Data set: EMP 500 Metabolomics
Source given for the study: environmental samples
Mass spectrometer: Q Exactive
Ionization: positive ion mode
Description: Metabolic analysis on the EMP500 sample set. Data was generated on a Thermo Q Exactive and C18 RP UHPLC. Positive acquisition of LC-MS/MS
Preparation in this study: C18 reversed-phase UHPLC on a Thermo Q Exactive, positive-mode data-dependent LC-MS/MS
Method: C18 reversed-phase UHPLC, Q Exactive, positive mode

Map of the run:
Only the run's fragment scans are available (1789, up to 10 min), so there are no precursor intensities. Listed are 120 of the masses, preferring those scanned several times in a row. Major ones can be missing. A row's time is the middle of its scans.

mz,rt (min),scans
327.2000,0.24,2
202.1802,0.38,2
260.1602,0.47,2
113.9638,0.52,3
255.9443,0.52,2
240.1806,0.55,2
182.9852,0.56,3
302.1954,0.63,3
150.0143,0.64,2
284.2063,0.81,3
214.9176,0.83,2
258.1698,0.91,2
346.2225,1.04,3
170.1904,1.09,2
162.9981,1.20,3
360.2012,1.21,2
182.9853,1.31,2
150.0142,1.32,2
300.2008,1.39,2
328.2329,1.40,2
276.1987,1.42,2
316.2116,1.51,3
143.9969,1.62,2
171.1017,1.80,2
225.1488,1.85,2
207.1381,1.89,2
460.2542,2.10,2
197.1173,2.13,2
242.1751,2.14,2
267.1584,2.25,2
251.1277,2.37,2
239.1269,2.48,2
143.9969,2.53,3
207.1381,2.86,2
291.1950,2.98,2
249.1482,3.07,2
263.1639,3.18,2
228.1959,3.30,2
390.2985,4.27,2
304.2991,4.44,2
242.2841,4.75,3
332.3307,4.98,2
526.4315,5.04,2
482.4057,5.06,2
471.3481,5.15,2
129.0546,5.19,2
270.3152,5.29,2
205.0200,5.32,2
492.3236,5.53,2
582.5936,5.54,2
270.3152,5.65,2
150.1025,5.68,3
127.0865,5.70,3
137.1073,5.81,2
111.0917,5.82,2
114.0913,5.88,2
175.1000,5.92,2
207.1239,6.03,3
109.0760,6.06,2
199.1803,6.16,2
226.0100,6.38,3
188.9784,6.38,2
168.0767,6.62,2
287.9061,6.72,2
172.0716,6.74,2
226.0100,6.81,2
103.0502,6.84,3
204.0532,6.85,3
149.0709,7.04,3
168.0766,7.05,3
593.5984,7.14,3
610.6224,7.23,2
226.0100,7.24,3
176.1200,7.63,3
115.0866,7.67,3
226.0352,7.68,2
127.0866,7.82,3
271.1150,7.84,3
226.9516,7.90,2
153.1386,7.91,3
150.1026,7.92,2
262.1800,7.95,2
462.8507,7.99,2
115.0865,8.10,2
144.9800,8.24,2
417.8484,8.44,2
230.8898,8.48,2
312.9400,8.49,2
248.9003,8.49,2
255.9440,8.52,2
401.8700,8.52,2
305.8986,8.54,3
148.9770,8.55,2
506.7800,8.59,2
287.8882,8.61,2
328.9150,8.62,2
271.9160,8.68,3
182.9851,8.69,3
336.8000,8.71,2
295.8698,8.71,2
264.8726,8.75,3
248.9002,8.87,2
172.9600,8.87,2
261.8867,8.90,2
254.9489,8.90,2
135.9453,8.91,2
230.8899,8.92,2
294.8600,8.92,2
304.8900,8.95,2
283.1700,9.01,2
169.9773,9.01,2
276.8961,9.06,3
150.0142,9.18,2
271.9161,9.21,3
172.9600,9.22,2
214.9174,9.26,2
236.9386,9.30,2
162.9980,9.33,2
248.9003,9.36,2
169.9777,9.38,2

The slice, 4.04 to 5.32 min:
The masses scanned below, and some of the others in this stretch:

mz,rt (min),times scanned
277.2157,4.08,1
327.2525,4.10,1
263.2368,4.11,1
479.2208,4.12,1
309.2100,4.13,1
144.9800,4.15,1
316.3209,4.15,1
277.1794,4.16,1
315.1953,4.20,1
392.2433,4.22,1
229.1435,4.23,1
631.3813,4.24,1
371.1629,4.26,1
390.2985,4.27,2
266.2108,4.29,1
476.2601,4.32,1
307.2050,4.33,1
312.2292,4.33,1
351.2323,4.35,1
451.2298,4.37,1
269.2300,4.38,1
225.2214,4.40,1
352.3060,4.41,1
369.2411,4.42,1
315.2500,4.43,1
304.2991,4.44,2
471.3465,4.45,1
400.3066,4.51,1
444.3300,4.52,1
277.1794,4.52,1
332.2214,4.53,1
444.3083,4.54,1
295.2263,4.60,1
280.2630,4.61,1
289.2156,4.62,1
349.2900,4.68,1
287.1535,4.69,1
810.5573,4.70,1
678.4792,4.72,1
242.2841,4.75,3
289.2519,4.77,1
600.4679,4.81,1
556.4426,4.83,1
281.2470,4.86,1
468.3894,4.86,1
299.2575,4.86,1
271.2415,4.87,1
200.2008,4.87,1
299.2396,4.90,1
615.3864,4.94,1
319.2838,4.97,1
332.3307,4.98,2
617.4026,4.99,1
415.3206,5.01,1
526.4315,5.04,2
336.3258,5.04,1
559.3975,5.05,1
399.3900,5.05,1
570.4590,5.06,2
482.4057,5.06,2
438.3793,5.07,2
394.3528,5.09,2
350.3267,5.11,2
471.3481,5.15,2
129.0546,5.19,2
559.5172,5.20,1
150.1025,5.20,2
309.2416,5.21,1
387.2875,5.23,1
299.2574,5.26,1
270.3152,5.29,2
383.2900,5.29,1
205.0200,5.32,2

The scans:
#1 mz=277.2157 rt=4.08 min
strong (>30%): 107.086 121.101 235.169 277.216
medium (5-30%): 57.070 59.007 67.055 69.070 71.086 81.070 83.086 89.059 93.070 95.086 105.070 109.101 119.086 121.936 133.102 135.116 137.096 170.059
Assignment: The ion is C18H29O2+. Confidence 1.00. Class: Fatty Acyls.
Annotated peaks: 57.070 C4H9+ | 67.055 C5H7+ | 69.070 C5H9+ | 71.086 C5H11+ | 81.070 C6H9+ (loss of C12H20O2) | 83.086 C6H11+ (loss of C12H18O2) | 93.070 C7H9+ (loss of C11H20O2) | 95.086 C7H11+ (loss of C11H18O2) | 105.070 C8H9+ (loss of C10H20O2) | 107.086 C8H11+ (loss of C10H18O2) | 109.101 C8H13+ (loss of C10H16O2) | 119.086 C9H11+ (loss of C9H18O2) | 121.101 C9H13+ (loss of C9H16O2) | 133.102 C10H13+ (loss of C8H16O2) | 135.116 C10H15+ (loss of C8H14O2) | 137.096 C9H13O+ (loss of C9H16O) | 235.169 C15H23O2+ (loss of C3H6) | 277.216 precursor

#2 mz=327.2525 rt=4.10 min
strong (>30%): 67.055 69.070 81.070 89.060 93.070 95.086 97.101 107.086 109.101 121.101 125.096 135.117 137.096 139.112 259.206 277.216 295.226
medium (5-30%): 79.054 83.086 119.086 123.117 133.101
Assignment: The ion is C19H35O4+. Confidence 1.00.
Annotated peaks: 67.055 C5H7+ | 69.070 C5H9+ | 79.054 C6H7+ | 81.070 C6H9+ | 83.086 C6H11+ | 93.070 C7H9+ | 95.086 C7H11+ | 97.101 C7H13+ | 107.086 C8H11+ | 109.101 C8H13+ | 119.086 C9H11+ | 121.101 C9H13+ | 123.117 C9H15+ | 125.096 C8H13O+ | 133.101 C10H13+ | 135.117 C10H15+ (loss of C9H20O4) | 137.096 C9H13O+ (loss of C10H22O3) | 139.112 C9H15O+ (loss of C10H20O3) | 259.206 C18H27O+ | 277.216 C18H29O2+ | 295.226 C18H31O3+ (loss of CH4O)

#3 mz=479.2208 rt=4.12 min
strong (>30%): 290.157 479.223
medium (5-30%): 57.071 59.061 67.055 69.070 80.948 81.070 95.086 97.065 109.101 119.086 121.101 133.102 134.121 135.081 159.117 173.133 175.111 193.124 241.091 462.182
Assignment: By mass alone: 173.133 C13H17+, 159.117 C12H15+, 135.081 C9H11O+, 121.101 C9H13+, 119.086 C9H11+, 109.101 C8H13+, 97.065 C6H9O+, 95.086 C7H11+, 81.070 C6H9+, 69.070 C5H9+, 67.055 C5H7+, 59.061 C2H7N2+, 57.071 C4H9+. No formula scored well. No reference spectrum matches.

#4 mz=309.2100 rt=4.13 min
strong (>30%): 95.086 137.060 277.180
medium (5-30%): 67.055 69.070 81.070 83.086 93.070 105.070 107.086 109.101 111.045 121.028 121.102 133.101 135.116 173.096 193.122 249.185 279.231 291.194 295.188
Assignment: By mass alone: 135.116 C10H15+, 133.101 C10H13+, 121.102 C9H13+, 109.101 C8H13+, 107.086 C8H11+, 105.070 C8H9+, 95.086 C7H11+, 93.070 C7H9+, 83.086 C6H11+, 81.070 C6H9+, 69.070 C5H9+, 67.055 C5H7+. No formula scored well. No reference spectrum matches.

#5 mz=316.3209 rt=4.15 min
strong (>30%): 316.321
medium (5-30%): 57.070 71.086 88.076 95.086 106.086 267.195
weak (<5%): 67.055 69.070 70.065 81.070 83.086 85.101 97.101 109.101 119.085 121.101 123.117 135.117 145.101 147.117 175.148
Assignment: The ion is C19H42NO2+. Confidence 1.00.
Annotated peaks: 57.070 C4H9+ | 67.055 C5H7+ | 69.070 C5H9+ | 71.086 C5H11+ | 81.070 C6H9+ | 83.086 C6H11+ | 85.101 C6H13+ | 95.086 C7H11+ | 97.101 C7H13+ | 109.101 C8H13+ | 121.101 C9H13+ | 123.117 C9H15+ | 135.117 C10H15+ | 316.321 precursor

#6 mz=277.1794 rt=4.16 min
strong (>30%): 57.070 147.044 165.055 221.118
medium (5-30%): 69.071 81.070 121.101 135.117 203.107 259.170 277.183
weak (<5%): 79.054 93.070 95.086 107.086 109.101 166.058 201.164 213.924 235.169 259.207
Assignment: The ion is C17H25O3+. Confidence 1.00. Class: Cinnamic acids and derivatives.
Annotated peaks: 57.070 C4H9+ | 69.071 C5H9+ | 81.070 C6H9+ (loss of C11H16O3) | 121.101 C9H13+ (loss of C8H12O3) | 135.117 C10H15+ (loss of C7H10O3) | 147.044 C9H7O2+ (loss of C8H18O) | 165.055 C9H9O3+ (loss of C8H16) | 203.107 C13H15O2+ (loss of C4H10O) | 221.118 C13H17O3+ (loss of C4H8) | 259.170 C17H23O2+ (loss of H2O) | 277.183 precursor

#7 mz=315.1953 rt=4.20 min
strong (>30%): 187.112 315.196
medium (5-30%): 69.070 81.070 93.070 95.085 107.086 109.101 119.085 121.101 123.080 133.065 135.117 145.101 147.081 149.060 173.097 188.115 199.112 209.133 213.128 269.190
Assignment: Best ion formula, uncertain: C20H27O3+. Confidence 0.79.
Annotated peaks: 69.070 C5H9+ | 81.070 C6H9+ | 93.070 C7H9+ | 95.085 C7H11+ | 107.086 C8H11+ | 109.101 C8H13+ | 119.085 C9H11+ (loss of C11H16O3) | 121.101 C9H13+ (loss of C11H14O3) | 123.080 C8H11O+ (loss of C12H16O2) | 133.065 C9H9O+ (loss of C11H18O2) | 135.117 C10H15+ (loss of C10H12O3) | 145.101 C11H13+ (loss of C9H14O3) | 147.081 C10H11O+ (loss of C10H16O2) | 149.060 C9H9O2+ (loss of C11H18O) | 173.097 C12H13O+ (loss of C8H14O2) | 187.112 C13H15O+ (loss of C7H12O2) | 199.112 C14H15O+ (loss of C6H12O2) | 209.133 C16H17+ (loss of C4H10O3) | 213.128 C15H17O+ (loss of C5H10O2) | 269.190 C19H25O+ (loss of CH2O2) | 315.196 precursor

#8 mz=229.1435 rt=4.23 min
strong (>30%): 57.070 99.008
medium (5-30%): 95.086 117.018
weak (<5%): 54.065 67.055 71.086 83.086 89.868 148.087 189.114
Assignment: Likely formula C12H20O4 ([M+H]+, ion C12H21O4+). Confidence 0.98. Class: Fatty Acyls.
Annotated peaks: 57.070 C4H9+ (loss of C8H12O4) | 71.086 C5H11+ (loss of C7H10O4) | 95.086 C7H11+ (loss of C5H10O4) | 99.008 C4H3O3+ (loss of C8H18O) | 117.018 C4H5O4+ (loss of C8H16)

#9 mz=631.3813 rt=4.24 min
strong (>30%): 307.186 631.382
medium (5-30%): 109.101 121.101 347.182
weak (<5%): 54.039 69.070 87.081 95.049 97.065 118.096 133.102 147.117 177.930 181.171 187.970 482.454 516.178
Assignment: By mass alone: 147.117 C11H15+, 133.102 C10H13+, 121.101 C9H13+, 109.101 C8H13+, 97.065 C6H9O+, 95.049 C6H7O+, 69.070 C5H9+. Formula candidates: C31H55N2O11+, score 0.10. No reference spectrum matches.

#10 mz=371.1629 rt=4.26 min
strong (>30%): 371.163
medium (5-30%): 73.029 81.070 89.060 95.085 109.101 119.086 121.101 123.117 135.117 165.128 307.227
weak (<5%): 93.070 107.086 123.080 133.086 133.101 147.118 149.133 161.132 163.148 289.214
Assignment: Best ion formula, uncertain: C20H28KO4+. Another ion of the same compound would help confirm this. Confidence 0.67.
Annotated peaks: 73.029 C3H5O2+ | 81.070 C6H9+ | 93.070 C7H9+ | 95.085 C7H11+ | 107.086 C8H11+ | 109.101 C8H13+ | 119.086 C9H11+ | 121.101 C9H13+ | 123.080 C8H11O+ | 123.117 C9H15+ | 133.101 C10H13+ | 135.117 C10H15+ | 147.118 C11H15+ | 149.133 C11H17+ | 161.132 C12H17+ | 163.148 C12H19+ | 165.128 C11H17O+ | 371.163 precursor

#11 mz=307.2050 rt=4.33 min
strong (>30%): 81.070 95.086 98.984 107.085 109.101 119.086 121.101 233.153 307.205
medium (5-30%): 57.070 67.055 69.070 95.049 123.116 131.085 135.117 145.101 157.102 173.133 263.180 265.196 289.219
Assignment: Best ion formula, uncertain: C22H27O+. This scan alone may not settle the call. Confidence 0.76.
Annotated peaks: 57.070 C4H9+ | 67.055 C5H7+ | 69.070 C5H9+ | 81.070 C6H9+ | 95.049 C6H7O+ | 95.086 C7H11+ | 107.085 C8H11+ | 109.101 C8H13+ (loss of C14H14O) | 119.086 C9H11+ (loss of C13H16O) | 121.101 C9H13+ (loss of C13H14O) | 123.116 C9H15+ (loss of C13H12O) | 131.085 C10H11+ (loss of C12H16O) | 135.117 C10H15+ (loss of C12H12O) | 145.101 C11H13+ (loss of C11H14O) | 157.102 C12H13+ (loss of C10H14O) | 173.133 C13H17+ (loss of C9H10O) | 263.180 C20H23+ (loss of C2H4O) | 265.196 C20H25+ (loss of C2H2O) | 307.205 precursor

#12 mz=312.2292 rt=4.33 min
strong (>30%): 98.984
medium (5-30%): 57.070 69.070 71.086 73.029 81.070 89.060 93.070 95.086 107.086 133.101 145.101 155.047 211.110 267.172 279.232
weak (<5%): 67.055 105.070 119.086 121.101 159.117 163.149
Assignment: Likely formula C14H31O4P ([M+NH4]+, ion C14H35NO4P+). Confidence 0.73. Class: Organic phosphoric acids and derivatives.
Annotated peaks: 57.070 C4H9+ | 67.055 C5H7+ | 69.070 C5H9+ | 71.086 C5H11+ | 81.070 C6H9+ | 93.070 C7H9+ | 95.086 C7H11+ | 98.984 H4O4P+ | 105.070 C8H9+ | 107.086 C8H11+ | 119.086 C9H11+ | 121.101 C9H13+ | 133.101 C10H13+ | 145.101 C11H13+ | 155.047 C4H12O4P+ (loss of C10H23N) | 159.117 C12H15+ | 163.149 C12H19+ | 211.110 C8H20O4P+ (loss of C6H15N) | 267.172 C12H28O4P+ (loss of C2H7N)

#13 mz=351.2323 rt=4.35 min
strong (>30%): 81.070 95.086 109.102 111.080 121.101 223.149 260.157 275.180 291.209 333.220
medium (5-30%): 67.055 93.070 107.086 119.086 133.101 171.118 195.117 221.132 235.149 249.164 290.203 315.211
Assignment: Best ion formula, uncertain: C24H31O2+. Confidence 0.86.
Annotated peaks: 67.055 C5H7+ | 81.070 C6H9+ | 93.070 C7H9+ | 95.086 C7H11+ | 107.086 C8H11+ | 109.102 C8H13+ | 111.080 C7H11O+ | 119.086 C9H11+ | 121.101 C9H13+ | 133.101 C10H13+ | 171.118 C13H15+ (loss of C11H16O2) | 195.117 C15H15+ (loss of C9H16O2) | 221.132 C17H17+ (loss of C7H14O2) | 223.149 C17H19+ (loss of C7H12O2) | 235.149 C18H19+ (loss of C6H12O2) | 249.164 C19H21+ (loss of C5H10O2) | 260.157 C20H20+• | 275.180 C21H23+ (loss of C3H8O2) | 290.203 C22H26+• | 315.211 C24H27+ (loss of 2 H2O)

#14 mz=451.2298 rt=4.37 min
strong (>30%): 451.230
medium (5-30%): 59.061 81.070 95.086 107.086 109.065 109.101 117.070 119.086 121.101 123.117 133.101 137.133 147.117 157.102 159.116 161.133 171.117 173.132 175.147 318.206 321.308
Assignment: [M+Na]+ of C22H36O8; best candidate, uncertain: CC1(C)COC(=O)CCCCC(=O)OCC(C)(C)COC(=O)CCCCC(=O)OC1. Another ion of the same compound would help confirm this. Confidence 0.60.
Annotated peaks: 81.070 C6H9+ | 95.086 C7H11+ | 107.086 C8H11+ | 109.065 C7H9O+ | 109.101 C8H13+ | 117.070 C9H9+ | 119.086 C9H11+ | 121.101 C9H13+ | 123.117 C9H15+ | 133.101 C10H13+ | 137.133 C10H17+ | 147.117 C11H15+ | 157.102 C12H13+ | 159.116 C12H15+ | 161.133 C12H17+ | 171.117 C13H15+ | 173.132 C13H17+ | 451.230 precursor

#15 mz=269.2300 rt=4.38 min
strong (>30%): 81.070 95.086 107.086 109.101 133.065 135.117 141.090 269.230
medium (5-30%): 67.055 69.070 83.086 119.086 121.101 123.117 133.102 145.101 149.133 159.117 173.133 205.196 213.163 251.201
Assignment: By mass alone: 123.117 C9H15+, 109.101 C8H13+, 95.086 C7H11+, 83.086 C6H11+, 81.070 C6H9+, 69.070 C5H9+, 67.055 C5H7+. No formula scored well. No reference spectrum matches.

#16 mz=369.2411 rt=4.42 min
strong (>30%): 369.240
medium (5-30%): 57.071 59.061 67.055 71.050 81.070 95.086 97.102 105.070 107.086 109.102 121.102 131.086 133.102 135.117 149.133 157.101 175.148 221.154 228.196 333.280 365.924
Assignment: By mass alone: 157.101 C12H13+, 149.133 C11H17+, 135.117 C10H15+, 133.102 C10H13+, 131.086 C10H11+, 121.102 C9H13+, 109.102 C8H13+, 107.086 C8H11+, 105.070 C8H9+, 97.102 C7H13+, 95.086 C7H11+, 81.070 C6H9+, 71.050 C4H7O+, 67.055 C5H7+, 59.061 C2H7N2+, 57.071 C4H9+. Formula candidates: C24H33O3+, score 0.25; C22H34NaO3+, score 0.20. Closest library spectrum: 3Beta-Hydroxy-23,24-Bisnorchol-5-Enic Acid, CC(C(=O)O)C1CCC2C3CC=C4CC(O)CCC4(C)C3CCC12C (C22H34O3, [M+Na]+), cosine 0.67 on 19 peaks; too weak to name it.

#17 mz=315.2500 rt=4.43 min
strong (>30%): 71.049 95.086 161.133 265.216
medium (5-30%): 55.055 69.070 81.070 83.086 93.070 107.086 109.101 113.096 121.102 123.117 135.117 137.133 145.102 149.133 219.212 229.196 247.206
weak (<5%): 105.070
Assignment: By mass alone: 113.096 C7H13O+, 109.101 C8H13+, 107.086 C8H11+, 95.086 C7H11+, 93.070 C7H9+, 83.086 C6H11+, 81.070 C6H9+, 71.049 C4H7O+, 69.070 C5H9+, 55.055 C4H7+. No formula scored well. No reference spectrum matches.

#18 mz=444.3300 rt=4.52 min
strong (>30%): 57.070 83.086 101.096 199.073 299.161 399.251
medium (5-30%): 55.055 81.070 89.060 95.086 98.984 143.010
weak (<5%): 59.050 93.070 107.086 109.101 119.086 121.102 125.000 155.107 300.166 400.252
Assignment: Likely formula C24H42O6 ([M+NH4]+, ion C24H46NO6+). Some main peaks are unassigned, so the spectrum may be mixed.

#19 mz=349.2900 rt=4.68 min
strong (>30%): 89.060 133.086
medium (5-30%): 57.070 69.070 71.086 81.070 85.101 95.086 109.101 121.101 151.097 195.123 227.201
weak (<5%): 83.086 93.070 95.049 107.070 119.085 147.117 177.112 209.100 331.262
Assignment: By mass alone: 133.086 C6H13O3+, 121.101 C9H13+, 109.101 C8H13+, 95.086 C7H11+, 89.060 C4H9O2+, 85.101 C6H13+, 81.070 C6H9+, 71.086 C5H11+, 69.070 C5H9+, 57.070 C4H9+. Often a marker: 133.086 (polyethylene glycol unit), 89.060 (polyethylene glycol unit); isomers are possible. No formula scored well. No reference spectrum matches.

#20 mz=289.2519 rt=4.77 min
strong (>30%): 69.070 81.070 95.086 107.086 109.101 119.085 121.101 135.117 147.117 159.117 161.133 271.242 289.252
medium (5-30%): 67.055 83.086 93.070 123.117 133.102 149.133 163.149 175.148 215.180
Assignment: Likely formula C20H34O2 ([M+H-H2O]+, ion C20H33O+). Confidence 0.83. Class: Fatty Acyls.
Annotated peaks: 67.055 C5H7+ | 69.070 C5H9+ | 81.070 C6H9+ | 83.086 C6H11+ | 93.070 C7H9+ (loss of C13H24O) | 95.086 C7H11+ (loss of C13H22O) | 107.086 C8H11+ (loss of C12H22O) | 109.101 C8H13+ (loss of C12H20O) | 119.085 C9H11+ (loss of C11H22O) | 121.101 C9H13+ (loss of C11H20O) | 123.117 C9H15+ (loss of C11H18O) | 133.102 C10H13+ (loss of C10H20O) | 135.117 C10H15+ (loss of C10H18O) | 147.117 C11H15+ (loss of C9H18O) | 149.133 C11H17+ (loss of C9H16O) | 159.117 C12H15+ (loss of C8H18O) | 161.133 C12H17+ (loss of C8H16O) | 163.149 C12H19+ (loss of C8H14O) | 175.148 C13H19+ (loss of C7H14O) | 215.180 C16H23+ (loss of C4H10O) | 271.242 C20H31+ (loss of H2O) | 289.252 precursor

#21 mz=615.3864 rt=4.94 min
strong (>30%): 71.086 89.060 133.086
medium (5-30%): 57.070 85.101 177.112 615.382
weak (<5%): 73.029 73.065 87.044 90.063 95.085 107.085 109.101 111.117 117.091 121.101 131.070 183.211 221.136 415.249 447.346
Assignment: By mass alone: 133.086 C6H13O3+, 89.060 C4H9O2+, 85.101 C6H13+, 71.086 C5H11+, 57.070 C4H9+. Often a marker: 133.086 (polyethylene glycol unit), 89.060 (polyethylene glycol unit); isomers are possible. Formula candidates: C31H55N2O10+, score 0.15; C34H56NaO8+, score 0.11; C36H55O8+, score 0.08. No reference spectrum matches.

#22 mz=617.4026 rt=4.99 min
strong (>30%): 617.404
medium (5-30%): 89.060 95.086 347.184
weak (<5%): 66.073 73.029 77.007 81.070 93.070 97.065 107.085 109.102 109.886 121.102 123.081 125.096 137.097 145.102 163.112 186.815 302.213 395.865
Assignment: By mass alone: 163.112 C11H15O+, 145.102 C11H13+, 125.096 C8H13O+, 123.081 C8H11O+, 121.102 C9H13+, 109.102 C8H13+, 107.085 C8H11+, 97.065 C6H9O+, 95.086 C7H11+, 93.070 C7H9+, 89.060 C4H9O2+, 81.070 C6H9+, 73.029 C3H5O2+. Often a marker: 89.060 (polyethylene glycol unit); isomers are possible. No formula scored well. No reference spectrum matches.

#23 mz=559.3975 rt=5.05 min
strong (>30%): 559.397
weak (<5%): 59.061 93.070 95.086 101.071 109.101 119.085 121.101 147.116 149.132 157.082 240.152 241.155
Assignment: Best ion formula, uncertain: C32H56NaO6+. Another ion of the same compound would help confirm this. Confidence 0.74.
Annotated peaks: 93.070 C7H9+ | 95.086 C7H11+ | 109.101 C8H13+ | 119.085 C9H11+ | 121.101 C9H13+ | 149.132 C11H17+ | 240.152 C17H20O+• | 559.397 precursor

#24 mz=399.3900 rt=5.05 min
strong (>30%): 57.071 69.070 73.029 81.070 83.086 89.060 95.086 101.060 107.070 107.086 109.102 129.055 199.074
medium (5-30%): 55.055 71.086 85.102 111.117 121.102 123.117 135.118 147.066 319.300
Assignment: By mass alone: 135.118 C10H15+, 129.055 C6H9O3+, 123.117 C9H15+, 121.102 C9H13+, 111.117 C8H15+, 109.102 C8H13+, 107.086 C8H11+, 107.070 C4H11O3+, 101.060 C5H9O2+, 95.086 C7H11+, 89.060 C4H9O2+, 85.102 C6H13+, 83.086 C6H11+, 81.070 C6H9+, 73.029 C3H5O2+, 71.086 C5H11+, 69.070 C5H9+, 57.071 C4H9+, 55.055 C4H7+. Often a marker: 89.060 (polyethylene glycol unit); isomers are possible. No formula scored well. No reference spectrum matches.

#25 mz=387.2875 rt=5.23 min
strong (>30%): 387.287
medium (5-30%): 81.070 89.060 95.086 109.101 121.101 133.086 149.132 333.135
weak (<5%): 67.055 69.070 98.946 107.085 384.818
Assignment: By mass alone: 149.132 C11H17+, 133.086 C6H13O3+, 121.101 C9H13+, 109.101 C8H13+, 107.085 C8H11+, 95.086 C7H11+, 89.060 C4H9O2+, 81.070 C6H9+, 69.070 C5H9+, 67.055 C5H7+. Often a marker: 133.086 (polyethylene glycol unit), 89.060 (polyethylene glycol unit); isomers are possible. No formula scored well. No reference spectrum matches.

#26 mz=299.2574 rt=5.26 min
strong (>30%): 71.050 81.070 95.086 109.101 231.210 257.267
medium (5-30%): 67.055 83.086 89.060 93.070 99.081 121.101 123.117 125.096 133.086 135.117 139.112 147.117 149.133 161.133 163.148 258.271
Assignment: Likely formula C18H34O3 ([M+H]+, ion C18H35O3+). Confidence 0.96.
Annotated peaks: 67.055 C5H7+ | 71.050 C4H7O+ | 81.070 C6H9+ | 83.086 C6H11+ | 93.070 C7H9+ | 95.086 C7H11+ | 99.081 C6H11O+ | 109.101 C8H13+ (loss of C10H22O3) | 121.101 C9H13+ | 123.117 C9H15+ (loss of C9H20O3) | 125.096 C8H13O+ (loss of C10H22O2) | 135.117 C10H15+ | 139.112 C9H15O+ (loss of C9H20O2) | 147.117 C11H15+ | 149.133 C11H17+ | 161.133 C12H17+ | 163.148 C12H19+ | 231.210 C17H27+

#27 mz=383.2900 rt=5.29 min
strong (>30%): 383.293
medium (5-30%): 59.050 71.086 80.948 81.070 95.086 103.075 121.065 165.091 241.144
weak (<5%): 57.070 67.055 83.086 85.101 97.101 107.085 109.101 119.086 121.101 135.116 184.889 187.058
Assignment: Best ion formula, uncertain: C21H39N2O4+. Confidence 0.61.
Annotated peaks: 57.070 C4H9+ | 59.050 C3H7O+ | 67.055 C5H7+ | 71.086 C5H11+ | 81.070 C6H9+ | 83.086 C6H11+ | 85.101 C6H13+ | 95.086 C7H11+ | 97.101 C7H13+ | 103.075 C5H11O2+ | 107.085 C8H11+ | 109.101 C8H13+ | 119.086 C9H11+ | 121.065 C8H9O+ | 121.101 C9H13+ | 135.116 C10H15+ | 165.091 C10H13O2+ | 241.144 C13H21O4+ (loss of C8H18N2) | 383.293 precursor

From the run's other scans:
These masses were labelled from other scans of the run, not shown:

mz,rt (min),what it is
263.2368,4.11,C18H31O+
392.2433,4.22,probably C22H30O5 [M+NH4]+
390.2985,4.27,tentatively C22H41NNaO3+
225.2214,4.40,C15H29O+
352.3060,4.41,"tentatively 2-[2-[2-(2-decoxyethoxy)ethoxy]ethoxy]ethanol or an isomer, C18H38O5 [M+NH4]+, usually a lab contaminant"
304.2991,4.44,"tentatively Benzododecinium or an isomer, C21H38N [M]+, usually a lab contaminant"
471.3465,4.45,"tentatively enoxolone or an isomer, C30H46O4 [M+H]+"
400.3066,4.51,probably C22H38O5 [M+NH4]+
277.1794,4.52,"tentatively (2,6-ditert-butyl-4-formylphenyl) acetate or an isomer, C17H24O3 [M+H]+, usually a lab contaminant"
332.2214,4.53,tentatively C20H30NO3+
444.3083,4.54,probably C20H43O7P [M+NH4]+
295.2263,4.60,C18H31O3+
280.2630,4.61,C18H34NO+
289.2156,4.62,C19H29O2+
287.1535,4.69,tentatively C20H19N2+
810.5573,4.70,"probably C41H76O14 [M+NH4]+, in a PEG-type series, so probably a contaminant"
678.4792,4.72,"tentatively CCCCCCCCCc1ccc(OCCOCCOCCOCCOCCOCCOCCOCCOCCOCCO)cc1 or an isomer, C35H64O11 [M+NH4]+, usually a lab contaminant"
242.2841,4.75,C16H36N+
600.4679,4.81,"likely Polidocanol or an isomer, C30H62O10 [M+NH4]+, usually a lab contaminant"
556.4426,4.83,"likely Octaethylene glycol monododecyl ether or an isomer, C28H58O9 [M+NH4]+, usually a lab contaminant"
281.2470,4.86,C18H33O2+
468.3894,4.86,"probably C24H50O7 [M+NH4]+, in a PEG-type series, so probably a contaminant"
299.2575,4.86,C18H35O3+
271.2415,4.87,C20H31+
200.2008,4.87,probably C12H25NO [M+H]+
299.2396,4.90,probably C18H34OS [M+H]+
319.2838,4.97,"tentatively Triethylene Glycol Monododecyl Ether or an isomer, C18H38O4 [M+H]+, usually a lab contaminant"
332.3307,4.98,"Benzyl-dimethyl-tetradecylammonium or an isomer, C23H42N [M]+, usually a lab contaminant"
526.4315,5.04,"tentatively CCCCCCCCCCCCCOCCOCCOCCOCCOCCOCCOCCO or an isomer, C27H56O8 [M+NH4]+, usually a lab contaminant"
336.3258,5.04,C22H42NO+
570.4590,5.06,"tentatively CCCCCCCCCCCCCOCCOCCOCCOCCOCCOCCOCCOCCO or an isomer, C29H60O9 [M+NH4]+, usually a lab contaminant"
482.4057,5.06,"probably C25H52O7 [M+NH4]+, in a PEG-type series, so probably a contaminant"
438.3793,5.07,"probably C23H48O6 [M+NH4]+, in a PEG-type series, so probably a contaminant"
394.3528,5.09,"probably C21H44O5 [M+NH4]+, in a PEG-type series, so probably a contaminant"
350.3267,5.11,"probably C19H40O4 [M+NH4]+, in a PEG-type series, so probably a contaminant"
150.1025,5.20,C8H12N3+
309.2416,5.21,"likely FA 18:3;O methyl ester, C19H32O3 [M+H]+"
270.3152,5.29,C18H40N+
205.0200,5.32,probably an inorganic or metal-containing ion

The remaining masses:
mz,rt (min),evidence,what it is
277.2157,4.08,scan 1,C18H29O2+
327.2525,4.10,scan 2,C19H35O4+
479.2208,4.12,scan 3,unassigned
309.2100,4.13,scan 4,unassigned
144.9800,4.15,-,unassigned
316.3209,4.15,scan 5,C19H42NO2+
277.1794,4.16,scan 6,C17H25O3+
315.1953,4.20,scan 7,tentatively C20H27O3+
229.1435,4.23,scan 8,probably C12H20O4 [M+H]+
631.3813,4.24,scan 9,unassigned
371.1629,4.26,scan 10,tentatively C20H28KO4+
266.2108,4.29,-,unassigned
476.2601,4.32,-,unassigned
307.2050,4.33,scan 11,tentatively C22H27O+
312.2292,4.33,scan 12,probably C14H31O4P [M+NH4]+
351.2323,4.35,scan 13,tentatively C24H31O2+
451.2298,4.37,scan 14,"tentatively CC1(C)COC(=O)CCCCC(=O)OCC(C)(C)COC(=O)CCCCC(=O)OC1, C22H36O8 [M+Na]+, usually a lab contaminant"
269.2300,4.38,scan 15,unassigned
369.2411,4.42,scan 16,unassigned
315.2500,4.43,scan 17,unassigned
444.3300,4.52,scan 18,probably C24H42O6 [M+NH4]+ (the spectrum may be mixed)
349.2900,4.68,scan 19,unassigned
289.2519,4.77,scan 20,probably C20H34O2 [M+H-H2O]+
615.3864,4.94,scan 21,unassigned
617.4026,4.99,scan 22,unassigned
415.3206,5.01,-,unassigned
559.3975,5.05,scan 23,tentatively C32H56NaO6+
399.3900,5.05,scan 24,unassigned
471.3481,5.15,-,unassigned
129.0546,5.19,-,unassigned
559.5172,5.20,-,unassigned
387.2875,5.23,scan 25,unassigned
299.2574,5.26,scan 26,probably C18H34O3 [M+H]+
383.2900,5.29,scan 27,tentatively C21H39N2O4+